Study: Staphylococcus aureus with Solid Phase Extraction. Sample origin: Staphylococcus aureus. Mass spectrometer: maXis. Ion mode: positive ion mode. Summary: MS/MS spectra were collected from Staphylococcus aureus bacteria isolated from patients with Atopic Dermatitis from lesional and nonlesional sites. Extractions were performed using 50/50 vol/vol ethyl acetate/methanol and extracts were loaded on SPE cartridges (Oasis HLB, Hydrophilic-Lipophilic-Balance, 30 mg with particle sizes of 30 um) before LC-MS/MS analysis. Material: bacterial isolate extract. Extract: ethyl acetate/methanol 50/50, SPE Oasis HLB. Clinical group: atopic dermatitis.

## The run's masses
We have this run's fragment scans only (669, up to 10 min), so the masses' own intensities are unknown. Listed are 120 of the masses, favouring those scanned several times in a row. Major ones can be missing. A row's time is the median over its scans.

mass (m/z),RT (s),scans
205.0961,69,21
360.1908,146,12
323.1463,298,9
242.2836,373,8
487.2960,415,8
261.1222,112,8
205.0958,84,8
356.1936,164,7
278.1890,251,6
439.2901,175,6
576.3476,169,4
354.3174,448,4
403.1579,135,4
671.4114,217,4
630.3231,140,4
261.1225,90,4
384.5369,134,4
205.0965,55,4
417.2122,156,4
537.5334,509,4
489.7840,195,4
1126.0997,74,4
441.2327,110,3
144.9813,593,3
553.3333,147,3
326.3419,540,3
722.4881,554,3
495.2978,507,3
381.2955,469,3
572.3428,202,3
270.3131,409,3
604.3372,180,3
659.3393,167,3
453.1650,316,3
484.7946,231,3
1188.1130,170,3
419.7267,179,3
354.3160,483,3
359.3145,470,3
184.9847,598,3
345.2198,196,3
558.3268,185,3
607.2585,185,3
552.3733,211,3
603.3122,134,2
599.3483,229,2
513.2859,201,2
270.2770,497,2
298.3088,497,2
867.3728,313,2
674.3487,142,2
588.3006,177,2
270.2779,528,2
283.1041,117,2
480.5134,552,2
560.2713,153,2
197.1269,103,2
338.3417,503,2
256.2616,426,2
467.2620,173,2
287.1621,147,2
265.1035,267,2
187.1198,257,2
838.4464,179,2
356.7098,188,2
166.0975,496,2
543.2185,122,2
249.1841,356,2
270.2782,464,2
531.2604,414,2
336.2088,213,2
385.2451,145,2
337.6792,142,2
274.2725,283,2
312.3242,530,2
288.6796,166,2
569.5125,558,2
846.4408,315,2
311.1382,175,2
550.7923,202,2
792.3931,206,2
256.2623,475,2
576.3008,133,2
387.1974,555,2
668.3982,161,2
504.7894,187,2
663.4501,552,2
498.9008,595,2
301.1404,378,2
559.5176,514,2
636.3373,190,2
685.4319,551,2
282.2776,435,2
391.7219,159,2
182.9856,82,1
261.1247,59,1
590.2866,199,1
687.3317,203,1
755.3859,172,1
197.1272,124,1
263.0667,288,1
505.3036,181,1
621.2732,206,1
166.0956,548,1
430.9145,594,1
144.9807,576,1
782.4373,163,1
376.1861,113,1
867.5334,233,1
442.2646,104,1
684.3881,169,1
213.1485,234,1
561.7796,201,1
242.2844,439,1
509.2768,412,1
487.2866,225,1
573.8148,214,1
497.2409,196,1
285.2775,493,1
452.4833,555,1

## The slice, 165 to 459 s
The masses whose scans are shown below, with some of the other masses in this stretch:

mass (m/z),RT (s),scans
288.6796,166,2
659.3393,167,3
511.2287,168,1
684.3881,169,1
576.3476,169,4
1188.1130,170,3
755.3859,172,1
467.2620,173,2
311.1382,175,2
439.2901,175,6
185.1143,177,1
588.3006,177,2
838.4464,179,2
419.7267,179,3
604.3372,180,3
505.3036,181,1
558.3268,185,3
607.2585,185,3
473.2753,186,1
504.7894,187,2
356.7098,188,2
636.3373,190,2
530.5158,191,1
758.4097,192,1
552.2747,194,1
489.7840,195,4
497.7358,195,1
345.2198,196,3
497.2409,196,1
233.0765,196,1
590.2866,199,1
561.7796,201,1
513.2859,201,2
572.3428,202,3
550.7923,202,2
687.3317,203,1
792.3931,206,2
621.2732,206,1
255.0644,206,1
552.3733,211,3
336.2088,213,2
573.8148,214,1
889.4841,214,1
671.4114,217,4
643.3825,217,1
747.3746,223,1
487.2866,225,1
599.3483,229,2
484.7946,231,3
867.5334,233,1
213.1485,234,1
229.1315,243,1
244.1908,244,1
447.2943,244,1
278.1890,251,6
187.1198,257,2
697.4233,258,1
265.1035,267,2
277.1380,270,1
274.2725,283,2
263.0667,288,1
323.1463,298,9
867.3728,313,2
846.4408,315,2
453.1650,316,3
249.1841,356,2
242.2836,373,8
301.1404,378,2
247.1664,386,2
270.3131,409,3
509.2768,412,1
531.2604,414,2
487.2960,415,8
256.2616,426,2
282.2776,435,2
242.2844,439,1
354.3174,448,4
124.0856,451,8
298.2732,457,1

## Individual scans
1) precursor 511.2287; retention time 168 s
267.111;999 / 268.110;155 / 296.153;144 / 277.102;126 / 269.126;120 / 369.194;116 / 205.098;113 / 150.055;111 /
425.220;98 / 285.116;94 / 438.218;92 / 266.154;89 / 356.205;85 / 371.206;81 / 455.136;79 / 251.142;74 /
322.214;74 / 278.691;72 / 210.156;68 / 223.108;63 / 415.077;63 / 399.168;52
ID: Composition C28H32N4NaO4+; not identified further. This ion alone may not settle the call. Estimated probability 0.94.
Peak formulas, by exact mass: 150.055: C8H8NO2+ | 210.156: C9H21N3NaO+ | 266.154: C18H20NO+

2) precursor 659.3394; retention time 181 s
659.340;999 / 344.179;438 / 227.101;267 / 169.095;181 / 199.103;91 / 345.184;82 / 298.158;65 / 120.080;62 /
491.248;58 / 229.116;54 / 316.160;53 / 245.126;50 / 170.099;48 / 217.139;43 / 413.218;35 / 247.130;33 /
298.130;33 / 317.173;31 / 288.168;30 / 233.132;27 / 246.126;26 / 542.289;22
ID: Likely formula C32H46N6O9 ([M+H]+, ion C32H47N6O9+). Estimated probability 0.95. Class: Carboxylic acids and derivatives.
Candidates for C32H46N6O9 [M+H]+, with the chance of each: CC(N)C(=O)N1CCCC1C(=O)NC(Cc1ccccc1)C(=O)N1CCCC1C(=O)NC(CCC(=O)O)C(=O)NC(C(=O)O)C(C)C (in silico), p=0.23 | other, p=0.77
Peak formulas, by exact mass: 120.080: C8H10N+ | 199.103: C4H15N4O5+ | 217.139: C7H17N6O2+ | 233.132: C18H17+ | 246.126: C18H16N+ | 542.289: C29H40N3O7+ | 659.340: precursor

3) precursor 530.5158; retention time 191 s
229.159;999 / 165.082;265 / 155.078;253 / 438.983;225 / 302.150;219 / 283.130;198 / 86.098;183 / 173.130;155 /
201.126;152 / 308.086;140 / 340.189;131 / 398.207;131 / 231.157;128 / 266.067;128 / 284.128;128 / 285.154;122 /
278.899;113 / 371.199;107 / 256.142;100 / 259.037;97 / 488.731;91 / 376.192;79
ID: Ranked ion formulas (unconfirmed): C32H68NO4+, score 0.14.

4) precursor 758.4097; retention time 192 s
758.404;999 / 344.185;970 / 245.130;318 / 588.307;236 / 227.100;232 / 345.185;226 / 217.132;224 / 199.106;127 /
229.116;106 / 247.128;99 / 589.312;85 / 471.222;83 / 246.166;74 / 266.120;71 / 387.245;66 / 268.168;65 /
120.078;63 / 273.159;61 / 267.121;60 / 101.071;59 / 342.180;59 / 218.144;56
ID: Likely formula C37H55N7O10 ([M+H]+, ion C37H56N7O10+). Estimated probability 0.83.
Candidates for C37H55N7O10 [M+H]+, with the chance of each: CC(NC(=O)C(N)C(C)C)C(=O)N1CCCC1C(=O)NC(Cc1ccccc1)C(=O)N1CCCC1C(=O)NC(CCC(=O)O)C(=O)NC(C(=O)O)C(C)C (in silico), p=0.22 | other, p=0.78
Peak formulas, by exact mass: 101.071: C4H9N2O+ | 199.106: C9H15N2O3+ | 217.132: C13H17N2O+ | 246.166: C8H20N7O2+ | 268.168: C18H22NO+ | 273.159: C16H21N2O2+ | 758.404: precursor

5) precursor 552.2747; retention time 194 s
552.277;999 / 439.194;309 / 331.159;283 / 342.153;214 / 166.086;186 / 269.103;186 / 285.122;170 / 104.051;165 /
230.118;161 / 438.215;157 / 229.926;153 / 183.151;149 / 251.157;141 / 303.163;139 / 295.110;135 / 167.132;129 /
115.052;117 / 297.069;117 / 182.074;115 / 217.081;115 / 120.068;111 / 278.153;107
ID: Likely formula C27H39N5O6 ([M+Na]+, ion C27H39N5NaO6+). A better scan would help confirm this. Estimated probability 0.75.
Candidates for C27H39N5O6 [M+Na]+, with the chance of each: CCC(C)C(NC(=O)C1CCCN1C(=O)C(Cc1ccccc1)NC(=O)C1CCCN1C(=O)CN)C(=O)O, p=0.35 | CC(C)CC(NC(=O)C1CCCN1C(=O)C(Cc1ccccc1)NC(=O)C1CCCN1C(=O)CN)C(=O)O, p=0.08 | other, p=0.57
Peak formulas, by exact mass: 166.086: C9H12NO2+ | 230.118: C14H16NO2+ | 251.157: C10H23N2O5+ | 552.277: precursor

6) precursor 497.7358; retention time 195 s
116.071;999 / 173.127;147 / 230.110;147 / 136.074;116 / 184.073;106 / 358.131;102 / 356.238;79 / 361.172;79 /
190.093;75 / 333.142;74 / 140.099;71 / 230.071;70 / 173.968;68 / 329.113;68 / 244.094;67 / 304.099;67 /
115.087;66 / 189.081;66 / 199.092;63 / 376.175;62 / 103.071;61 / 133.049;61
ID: By mass alone: 116.071 C5H10NO2+, 115.087 C5H11N2O+.

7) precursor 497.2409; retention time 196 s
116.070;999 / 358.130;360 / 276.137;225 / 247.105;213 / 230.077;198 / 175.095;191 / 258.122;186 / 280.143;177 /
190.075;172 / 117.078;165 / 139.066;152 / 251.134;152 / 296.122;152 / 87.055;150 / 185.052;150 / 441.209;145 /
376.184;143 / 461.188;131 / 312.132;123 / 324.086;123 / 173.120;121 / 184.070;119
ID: By mass alone: 116.070 C5H10NO2+, 87.055 C3H7N2O+.

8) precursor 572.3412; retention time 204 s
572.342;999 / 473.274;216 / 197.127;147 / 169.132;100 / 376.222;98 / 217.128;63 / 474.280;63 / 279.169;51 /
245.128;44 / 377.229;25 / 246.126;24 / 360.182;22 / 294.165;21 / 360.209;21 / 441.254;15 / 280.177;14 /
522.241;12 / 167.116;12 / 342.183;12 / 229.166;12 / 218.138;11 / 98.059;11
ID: [M+H]+ of C30H45N5O6; a weak lead is CC(C)CC(NC(=O)C(Cc1ccccc1)NC(=O)C1CCCN1C(=O)C1CCCN1C(=O)C(N)C(C)C)C(=O)O or something close to it. Estimated probability 0.53. Class: Polypeptides.
Peak formulas, by exact mass: 98.059: C5H8NO+ | 167.116: C9H15N2O+ | 169.132: C9H17N2O+ | 197.127: C10H17N2O2+ | 217.128: C8H17N4O3+ | 229.166: C10H21N4O2+ | 245.128: C14H17N2O2+ | 246.126: C18H16N+ | 279.169: C15H23N2O3+ | 294.165: C11H24N3O6+ | 342.183: C19H24N3O3+ | 360.182: C20H26NO5+ | 360.209: C16H30N3O6+ | 441.254: C29H33N2O2+ | 473.274: C25H37N4O5+ loss of C5H9NO | 572.342: precursor

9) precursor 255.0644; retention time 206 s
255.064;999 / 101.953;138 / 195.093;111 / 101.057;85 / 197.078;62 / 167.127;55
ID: Tentative composition C15H11O4+. A better scan would help confirm this.

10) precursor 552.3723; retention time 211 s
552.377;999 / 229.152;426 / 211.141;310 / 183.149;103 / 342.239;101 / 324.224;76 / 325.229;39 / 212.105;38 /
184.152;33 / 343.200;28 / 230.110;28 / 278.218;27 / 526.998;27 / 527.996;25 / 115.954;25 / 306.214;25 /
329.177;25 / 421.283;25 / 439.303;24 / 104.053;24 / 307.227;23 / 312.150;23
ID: Likely formula C28H49N5O6 ([M+H]+, ion C28H50N5O6+). Estimated probability 0.83.
Candidates for C28H49N5O6 [M+H]+, with the chance of each: CCC(C)C(N)C(=O)N1CCCC1C(=O)NC(C(=O)N1CCCC1C(=O)NC(C(=O)O)C(C)CC)C(C)CC (in silico), p=0.15 | CC(C)CC(N)C(=O)N1CCCC1C(=O)NC(CC(C)C)C(=O)N1CCCC1C(=O)NC(CC(C)C)C(=O)O, p=0.05 | other, p=0.80
Peak formulas, by exact mass: 183.149: C10H19N2O+ | 278.218: C11H28N5O3+ | 307.227: C19H31O3+ | 325.229: C14H33N2O6+ | 329.177: C14H25N4O5+ | 343.200: C15H27N4O5+ | 552.377: precursor

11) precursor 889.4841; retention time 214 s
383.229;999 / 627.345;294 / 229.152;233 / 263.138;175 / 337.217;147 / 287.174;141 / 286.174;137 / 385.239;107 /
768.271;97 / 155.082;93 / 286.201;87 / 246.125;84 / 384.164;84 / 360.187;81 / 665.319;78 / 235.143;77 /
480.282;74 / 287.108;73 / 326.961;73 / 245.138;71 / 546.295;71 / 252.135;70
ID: [M+H]+ of C46H64N8O10; a weak lead is CCC(C)C(NC(=O)C1CCCN1C(=O)CNC(=O)C1CCCN1C(=O)C(Cc1ccccc1)NC(=O)C1CCCN1C(=O)C(Cc1ccc(O)cc1)NC(=O)C(N)C(C)C)C(=O)O or something close to it. A better scan would help confirm this. Estimated probability 0.50.
Candidates for C46H64N8O10 [M+H]+, with the chance of each: CCC(C)C(NC(=O)C1CCCN1C(=O)CNC(=O)C1CCCN1C(=O)C(Cc1ccccc1)NC(=O)C1CCCN1C(=O)C(Cc1ccc(O)cc1)NC(=O)C(N)C(C)C)C(=O)O, p=0.34 | other, p=0.66
Peak formulas, by exact mass: 155.082: C7H11N2O2+

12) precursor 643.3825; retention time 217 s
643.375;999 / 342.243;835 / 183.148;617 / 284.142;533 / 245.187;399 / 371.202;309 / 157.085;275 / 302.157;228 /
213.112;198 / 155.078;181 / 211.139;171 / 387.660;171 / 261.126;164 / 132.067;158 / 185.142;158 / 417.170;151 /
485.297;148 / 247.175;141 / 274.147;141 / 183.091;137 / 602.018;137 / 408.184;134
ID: Tentative composition C33H51N6O7+. This spectrum alone may not be enough to confirm it. Estimated probability 0.68.
Peak formulas, by exact mass: 157.085: C8H13O3+ | 183.091: C12H11N2+ | 183.148: C10H19N2O+ | 211.139: C6H19N4O4+ | 247.175: C10H23N4O3+ | 261.126: C19H17O+ | 274.147: C10H20N5O4+ | 342.243: C22H32NO2+ | 408.184: C18H26N5O6+ | 643.375: precursor

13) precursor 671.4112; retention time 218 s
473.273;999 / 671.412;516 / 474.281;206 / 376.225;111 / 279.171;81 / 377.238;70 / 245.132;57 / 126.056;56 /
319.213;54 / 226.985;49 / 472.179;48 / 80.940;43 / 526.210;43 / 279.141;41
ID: Tentative composition C35H55N6O7+. Estimated probability 0.59.
Candidates for C35H54N6O7 [M+H]+, with the chance of each: CC(C)CC(NC(=O)C(Cc1ccccc1)NC(=O)C1CCCN1C(=O)C1CCCN1C(=O)C(NC(=O)C(N)C(C)C)C(C)C)C(=O)O, p=0.38 | other, p=0.62
Peak formulas, by exact mass: 245.132: C19H17+ | 472.179: C22H26N5O7+ | 474.281: C27H40NO6+ | 671.412: precursor

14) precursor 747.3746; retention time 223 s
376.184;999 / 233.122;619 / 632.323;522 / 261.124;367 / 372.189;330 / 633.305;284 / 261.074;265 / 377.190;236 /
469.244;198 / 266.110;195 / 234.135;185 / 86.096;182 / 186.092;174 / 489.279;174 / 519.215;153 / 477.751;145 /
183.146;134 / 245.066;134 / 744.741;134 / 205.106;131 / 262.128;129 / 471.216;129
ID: Likely formula C39H50N6O9 ([M+H]+, ion C39H51N6O9+). A better scan would help confirm this. Estimated probability 0.85.
Candidates for C39H50N6O9 [M+H]+, with the chance of each: CC(C)CC(NC(=O)C(Cc1ccccc1)NC(=O)C1CCC(=O)N1)C(=O)N1CCCC1C(=O)NC(Cc1ccc(O)cc1)C(=O)N1CCCC1C(=O)O (in silico), p=0.14 | other, p=0.86
Peak formulas, by exact mass: 86.096: C5H12N+ | 186.092: C12H12NO+ | 233.122: C8H17N4O4+

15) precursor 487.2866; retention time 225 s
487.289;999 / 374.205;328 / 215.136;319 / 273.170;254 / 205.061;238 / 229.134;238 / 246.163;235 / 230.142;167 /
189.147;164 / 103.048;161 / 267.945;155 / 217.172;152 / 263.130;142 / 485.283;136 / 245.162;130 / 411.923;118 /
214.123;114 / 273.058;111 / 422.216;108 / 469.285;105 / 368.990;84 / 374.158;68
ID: Tentative composition C26H39N4O5+. A better scan would help confirm this. Estimated probability 0.71.
Peak formulas, by exact mass: 103.048: C3H7N2O2+ | 189.147: C10H21O3+ | 205.061: C10H9N2O3+ | 214.123: C14H16NO+ | 215.136: C10H19N2O3+ | 229.134: C14H17N2O+ | 263.130: C16H15N4+ | 273.058: C12H9N4O4+ | 374.205: C20H28N3O4+

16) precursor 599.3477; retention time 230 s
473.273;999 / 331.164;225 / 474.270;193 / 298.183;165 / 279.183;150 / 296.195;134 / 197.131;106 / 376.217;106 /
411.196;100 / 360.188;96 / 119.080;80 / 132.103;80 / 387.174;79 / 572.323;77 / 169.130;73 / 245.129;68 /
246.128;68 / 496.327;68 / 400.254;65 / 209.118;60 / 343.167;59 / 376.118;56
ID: No confident match or formula.

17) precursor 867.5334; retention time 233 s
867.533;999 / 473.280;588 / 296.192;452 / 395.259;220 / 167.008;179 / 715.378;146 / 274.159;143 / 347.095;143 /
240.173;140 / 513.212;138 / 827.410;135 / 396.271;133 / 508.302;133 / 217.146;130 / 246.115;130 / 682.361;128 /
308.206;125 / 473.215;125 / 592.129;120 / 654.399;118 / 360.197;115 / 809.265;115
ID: Likely formula C45H70N8O9 ([M+H]+, ion C45H71N8O9+). A better scan would help confirm this. Estimated probability 0.73.
Peak formulas, by exact mass: 240.173: C17H22N+ | 682.361: C37H52N3O9+ | 715.378: C34H51N8O9+ | 867.533: precursor

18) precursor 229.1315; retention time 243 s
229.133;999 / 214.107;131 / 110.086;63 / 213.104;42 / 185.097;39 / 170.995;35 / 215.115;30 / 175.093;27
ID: [M+H]+ of C14H16N2O; best candidate, uncertain: Aureusimine B, CC(C)c1ncc(Cc2ccccc2)[nH]c1=O. A better scan would help confirm this. Estimated probability 0.66.
Candidates for C14H16N2O [M+H]+, with the chance of each: Aureusimine B, CC(C)c1ncc(Cc2ccccc2)[nH]c1=O, p=0.66 | other, p=0.34
Peak formulas, by exact mass: 185.097: C13H13O+ loss of CH4N2 | 215.115: C13H15N2O+ loss of CH2 | 229.133: precursor

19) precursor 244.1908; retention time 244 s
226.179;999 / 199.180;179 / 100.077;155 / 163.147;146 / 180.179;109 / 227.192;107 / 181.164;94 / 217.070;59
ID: Likely formula C13H25NO3 ([M+H]+, ion C13H26NO3+). A better scan would help confirm this. Estimated probability 0.78.
Candidates for C13H25NO3 [M+H]+, with the chance of each: N-Undecanoylglycine, CCCCCCCCCCC(=O)NCC(=O)O, p=0.15 | other, p=0.85
Peak formulas, by exact mass: 100.077: C5H10NO+ | 163.147: C12H19+ | 226.179: C13H24NO2+ loss of H2O

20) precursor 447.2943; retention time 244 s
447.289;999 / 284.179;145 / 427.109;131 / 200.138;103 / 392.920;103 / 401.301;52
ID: Tentative composition C21H44NaO8+. This ion alone may not settle the call.

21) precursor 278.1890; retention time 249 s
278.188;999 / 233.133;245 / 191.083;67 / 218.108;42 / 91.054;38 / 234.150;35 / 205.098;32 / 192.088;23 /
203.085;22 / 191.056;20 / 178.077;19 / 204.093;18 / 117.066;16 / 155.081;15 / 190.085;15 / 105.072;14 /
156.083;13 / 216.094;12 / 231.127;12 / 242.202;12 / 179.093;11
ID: Composition C20H24N+; not identified further. A better scan would help confirm this. Estimated probability 0.98.
Peak formulas, by exact mass: 91.054: C7H7+ | 191.083: C15H11+ loss of C5H13N | 233.133: C18H17+ loss of C2H7N | 278.188: precursor

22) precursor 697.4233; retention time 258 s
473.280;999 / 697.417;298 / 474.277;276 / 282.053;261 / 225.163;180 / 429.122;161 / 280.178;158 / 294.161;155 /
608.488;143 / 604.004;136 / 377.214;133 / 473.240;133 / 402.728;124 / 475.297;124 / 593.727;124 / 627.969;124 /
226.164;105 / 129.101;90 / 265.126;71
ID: Likely formula C37H56N6O7 ([M+H]+, ion C37H57N6O7+). Estimated probability 0.87. Class: Polypeptides. A better scan would help confirm this.
Peak formulas, by exact mass: 129.101: C6H13N2O+ | 225.163: C17H21+ | 226.164: C10H20N5O+ | 294.161: C18H20N3O+ | 473.240: C24H33N4O6+

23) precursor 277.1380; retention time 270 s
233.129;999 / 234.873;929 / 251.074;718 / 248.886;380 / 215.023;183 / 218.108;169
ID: Composition C14H22NaO4+; not identified further. This ion alone may not settle the call.

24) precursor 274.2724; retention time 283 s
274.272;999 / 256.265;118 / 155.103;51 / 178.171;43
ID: Tentative composition C16H36NO2+. Estimated probability 0.69.
Peak formulas, by exact mass: 256.265: C16H34NO+ loss of H2O | 274.272: precursor

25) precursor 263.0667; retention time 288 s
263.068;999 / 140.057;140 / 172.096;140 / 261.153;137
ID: Composition C15H12NaO3+; not identified further. This ion alone may not settle the call.

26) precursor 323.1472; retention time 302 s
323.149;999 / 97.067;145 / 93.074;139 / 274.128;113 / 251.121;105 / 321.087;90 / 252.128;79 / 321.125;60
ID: Tentative composition C15H24NaO6+. A better scan would help confirm this.

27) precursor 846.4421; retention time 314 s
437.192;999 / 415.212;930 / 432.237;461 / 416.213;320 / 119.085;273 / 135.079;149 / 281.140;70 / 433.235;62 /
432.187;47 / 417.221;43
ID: Tentative composition C48H64NO12+. This ion alone may not settle the call. Estimated probability 0.70.
Peak formulas, by exact mass: 119.085: C9H11+ | 135.079: C9H11O+ | 432.187: C19H30NO10+ | 432.237: C24H34NO6+ | 433.235: C28H33O4+

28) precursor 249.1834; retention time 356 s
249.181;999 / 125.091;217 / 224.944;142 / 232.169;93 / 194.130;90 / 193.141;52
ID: Tentative composition C16H25O2+. A better scan would help confirm this.

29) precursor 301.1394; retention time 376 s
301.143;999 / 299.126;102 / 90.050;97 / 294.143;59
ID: Tentative composition C16H22NaO4+. A better scan would help confirm this.

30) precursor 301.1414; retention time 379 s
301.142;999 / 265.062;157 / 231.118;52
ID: Tentative composition C16H22NaO4+. A better scan would help confirm this.

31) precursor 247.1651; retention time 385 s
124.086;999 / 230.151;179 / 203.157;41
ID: Tentative composition C12H19N6+. A better scan would help confirm this. Estimated probability 0.86.
Peak formulas, by exact mass: 124.086: C6H10N3+

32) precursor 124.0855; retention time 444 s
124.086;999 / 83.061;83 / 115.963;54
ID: Composition C6H10N3+; not identified further. Possibly formed in the source. Estimated probability 0.95.
Peak formulas, by exact mass: 83.061: C4H7N2+ loss of C2H3N | 124.086: precursor

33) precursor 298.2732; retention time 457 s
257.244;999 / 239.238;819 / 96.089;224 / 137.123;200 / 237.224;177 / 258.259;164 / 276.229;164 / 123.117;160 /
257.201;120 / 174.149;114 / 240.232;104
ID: Composition C18H36NO2+; not identified further. Estimated probability 0.99.
Peak formulas, by exact mass: 123.117: C9H15+ | 174.149: C9H20NO2+ | 239.238: C16H31O+ loss of C2H5NO | 240.232: C15H30NO+ loss of C3H6O | 257.244: C16H33O2+ loss of C2H3N

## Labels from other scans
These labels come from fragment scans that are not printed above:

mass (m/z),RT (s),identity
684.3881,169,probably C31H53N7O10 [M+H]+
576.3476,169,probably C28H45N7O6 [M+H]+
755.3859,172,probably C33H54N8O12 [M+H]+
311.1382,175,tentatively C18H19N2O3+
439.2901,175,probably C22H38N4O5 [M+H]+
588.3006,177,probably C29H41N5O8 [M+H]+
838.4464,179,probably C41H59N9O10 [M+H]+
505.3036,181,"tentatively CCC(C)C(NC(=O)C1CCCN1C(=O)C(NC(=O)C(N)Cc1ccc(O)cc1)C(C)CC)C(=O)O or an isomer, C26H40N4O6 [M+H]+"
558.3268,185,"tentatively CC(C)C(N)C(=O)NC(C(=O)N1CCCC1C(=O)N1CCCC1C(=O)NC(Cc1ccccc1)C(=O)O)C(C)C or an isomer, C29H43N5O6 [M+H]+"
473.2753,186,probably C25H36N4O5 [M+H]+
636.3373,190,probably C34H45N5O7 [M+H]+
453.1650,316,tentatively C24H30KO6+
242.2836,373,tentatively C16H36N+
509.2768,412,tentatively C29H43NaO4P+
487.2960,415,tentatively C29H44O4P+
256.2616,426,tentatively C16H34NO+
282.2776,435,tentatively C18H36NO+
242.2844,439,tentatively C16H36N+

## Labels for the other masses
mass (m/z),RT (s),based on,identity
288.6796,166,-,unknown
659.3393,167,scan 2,probably C32H46N6O9 [M+H]+
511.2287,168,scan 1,probably C28H32N4NaO4+
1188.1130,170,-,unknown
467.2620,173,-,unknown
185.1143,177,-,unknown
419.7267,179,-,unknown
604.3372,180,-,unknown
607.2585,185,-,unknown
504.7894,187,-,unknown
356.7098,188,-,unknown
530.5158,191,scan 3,unknown
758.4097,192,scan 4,probably C37H55N7O10 [M+H]+
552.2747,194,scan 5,probably C27H39N5O6 [M+Na]+
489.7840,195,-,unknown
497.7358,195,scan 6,unknown
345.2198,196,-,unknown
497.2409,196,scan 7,unknown
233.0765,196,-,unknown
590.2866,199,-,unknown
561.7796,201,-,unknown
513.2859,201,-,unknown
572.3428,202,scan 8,"tentatively CC(C)CC(NC(=O)C(Cc1ccccc1)NC(=O)C1CCCN1C(=O)C1CCCN1C(=O)C(N)C(C)C)C(=O)O or an isomer, C30H45N5O6 [M+H]+"
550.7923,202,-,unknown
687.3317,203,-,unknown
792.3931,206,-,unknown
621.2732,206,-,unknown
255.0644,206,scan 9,tentatively C15H11O4+
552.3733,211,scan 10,probably C28H49N5O6 [M+H]+
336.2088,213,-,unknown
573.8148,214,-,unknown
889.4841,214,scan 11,"tentatively CCC(C)C(NC(=O)C1CCCN1C(=O)CNC(=O)C1CCCN1C(=O)C(Cc1ccccc1)NC(=O)C1CCCN1C(=O)C(Cc1ccc(O)cc1)NC(=O)C(N)C(C)C)C(=O)O or an isomer, C46H64N8O10 [M+H]+"
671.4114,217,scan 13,tentatively C35H55N6O7+
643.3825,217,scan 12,tentatively C33H51N6O7+
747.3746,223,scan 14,probably C39H50N6O9 [M+H]+
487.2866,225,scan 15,tentatively C26H39N4O5+
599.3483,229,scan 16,unknown
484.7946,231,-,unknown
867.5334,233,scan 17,probably C45H70N8O9 [M+H]+
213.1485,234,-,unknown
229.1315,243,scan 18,"tentatively Aureusimine B, C14H16N2O [M+H]+"
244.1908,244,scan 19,probably C13H25NO3 [M+H]+
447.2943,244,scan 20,tentatively C21H44NaO8+
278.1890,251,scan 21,probably C20H24N+
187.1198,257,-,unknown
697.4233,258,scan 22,probably C37H56N6O7 [M+H]+
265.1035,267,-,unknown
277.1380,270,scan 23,probably C14H22NaO4+
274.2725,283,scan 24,tentatively C16H36NO2+
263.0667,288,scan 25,probably C15H12NaO3+
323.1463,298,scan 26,tentatively C15H24NaO6+
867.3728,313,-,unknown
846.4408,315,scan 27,tentatively C48H64NO12+
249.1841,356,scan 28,tentatively C16H25O2+
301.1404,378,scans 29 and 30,tentatively C16H22NaO4+
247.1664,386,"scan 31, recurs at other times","tentatively C12H19N6+ (perhaps background, or a peak's tail)"
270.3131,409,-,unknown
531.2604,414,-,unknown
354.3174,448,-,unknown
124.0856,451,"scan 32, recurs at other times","probably C6H10N3+ (perhaps background, or a peak's tail)"
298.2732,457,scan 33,C18H36NO2+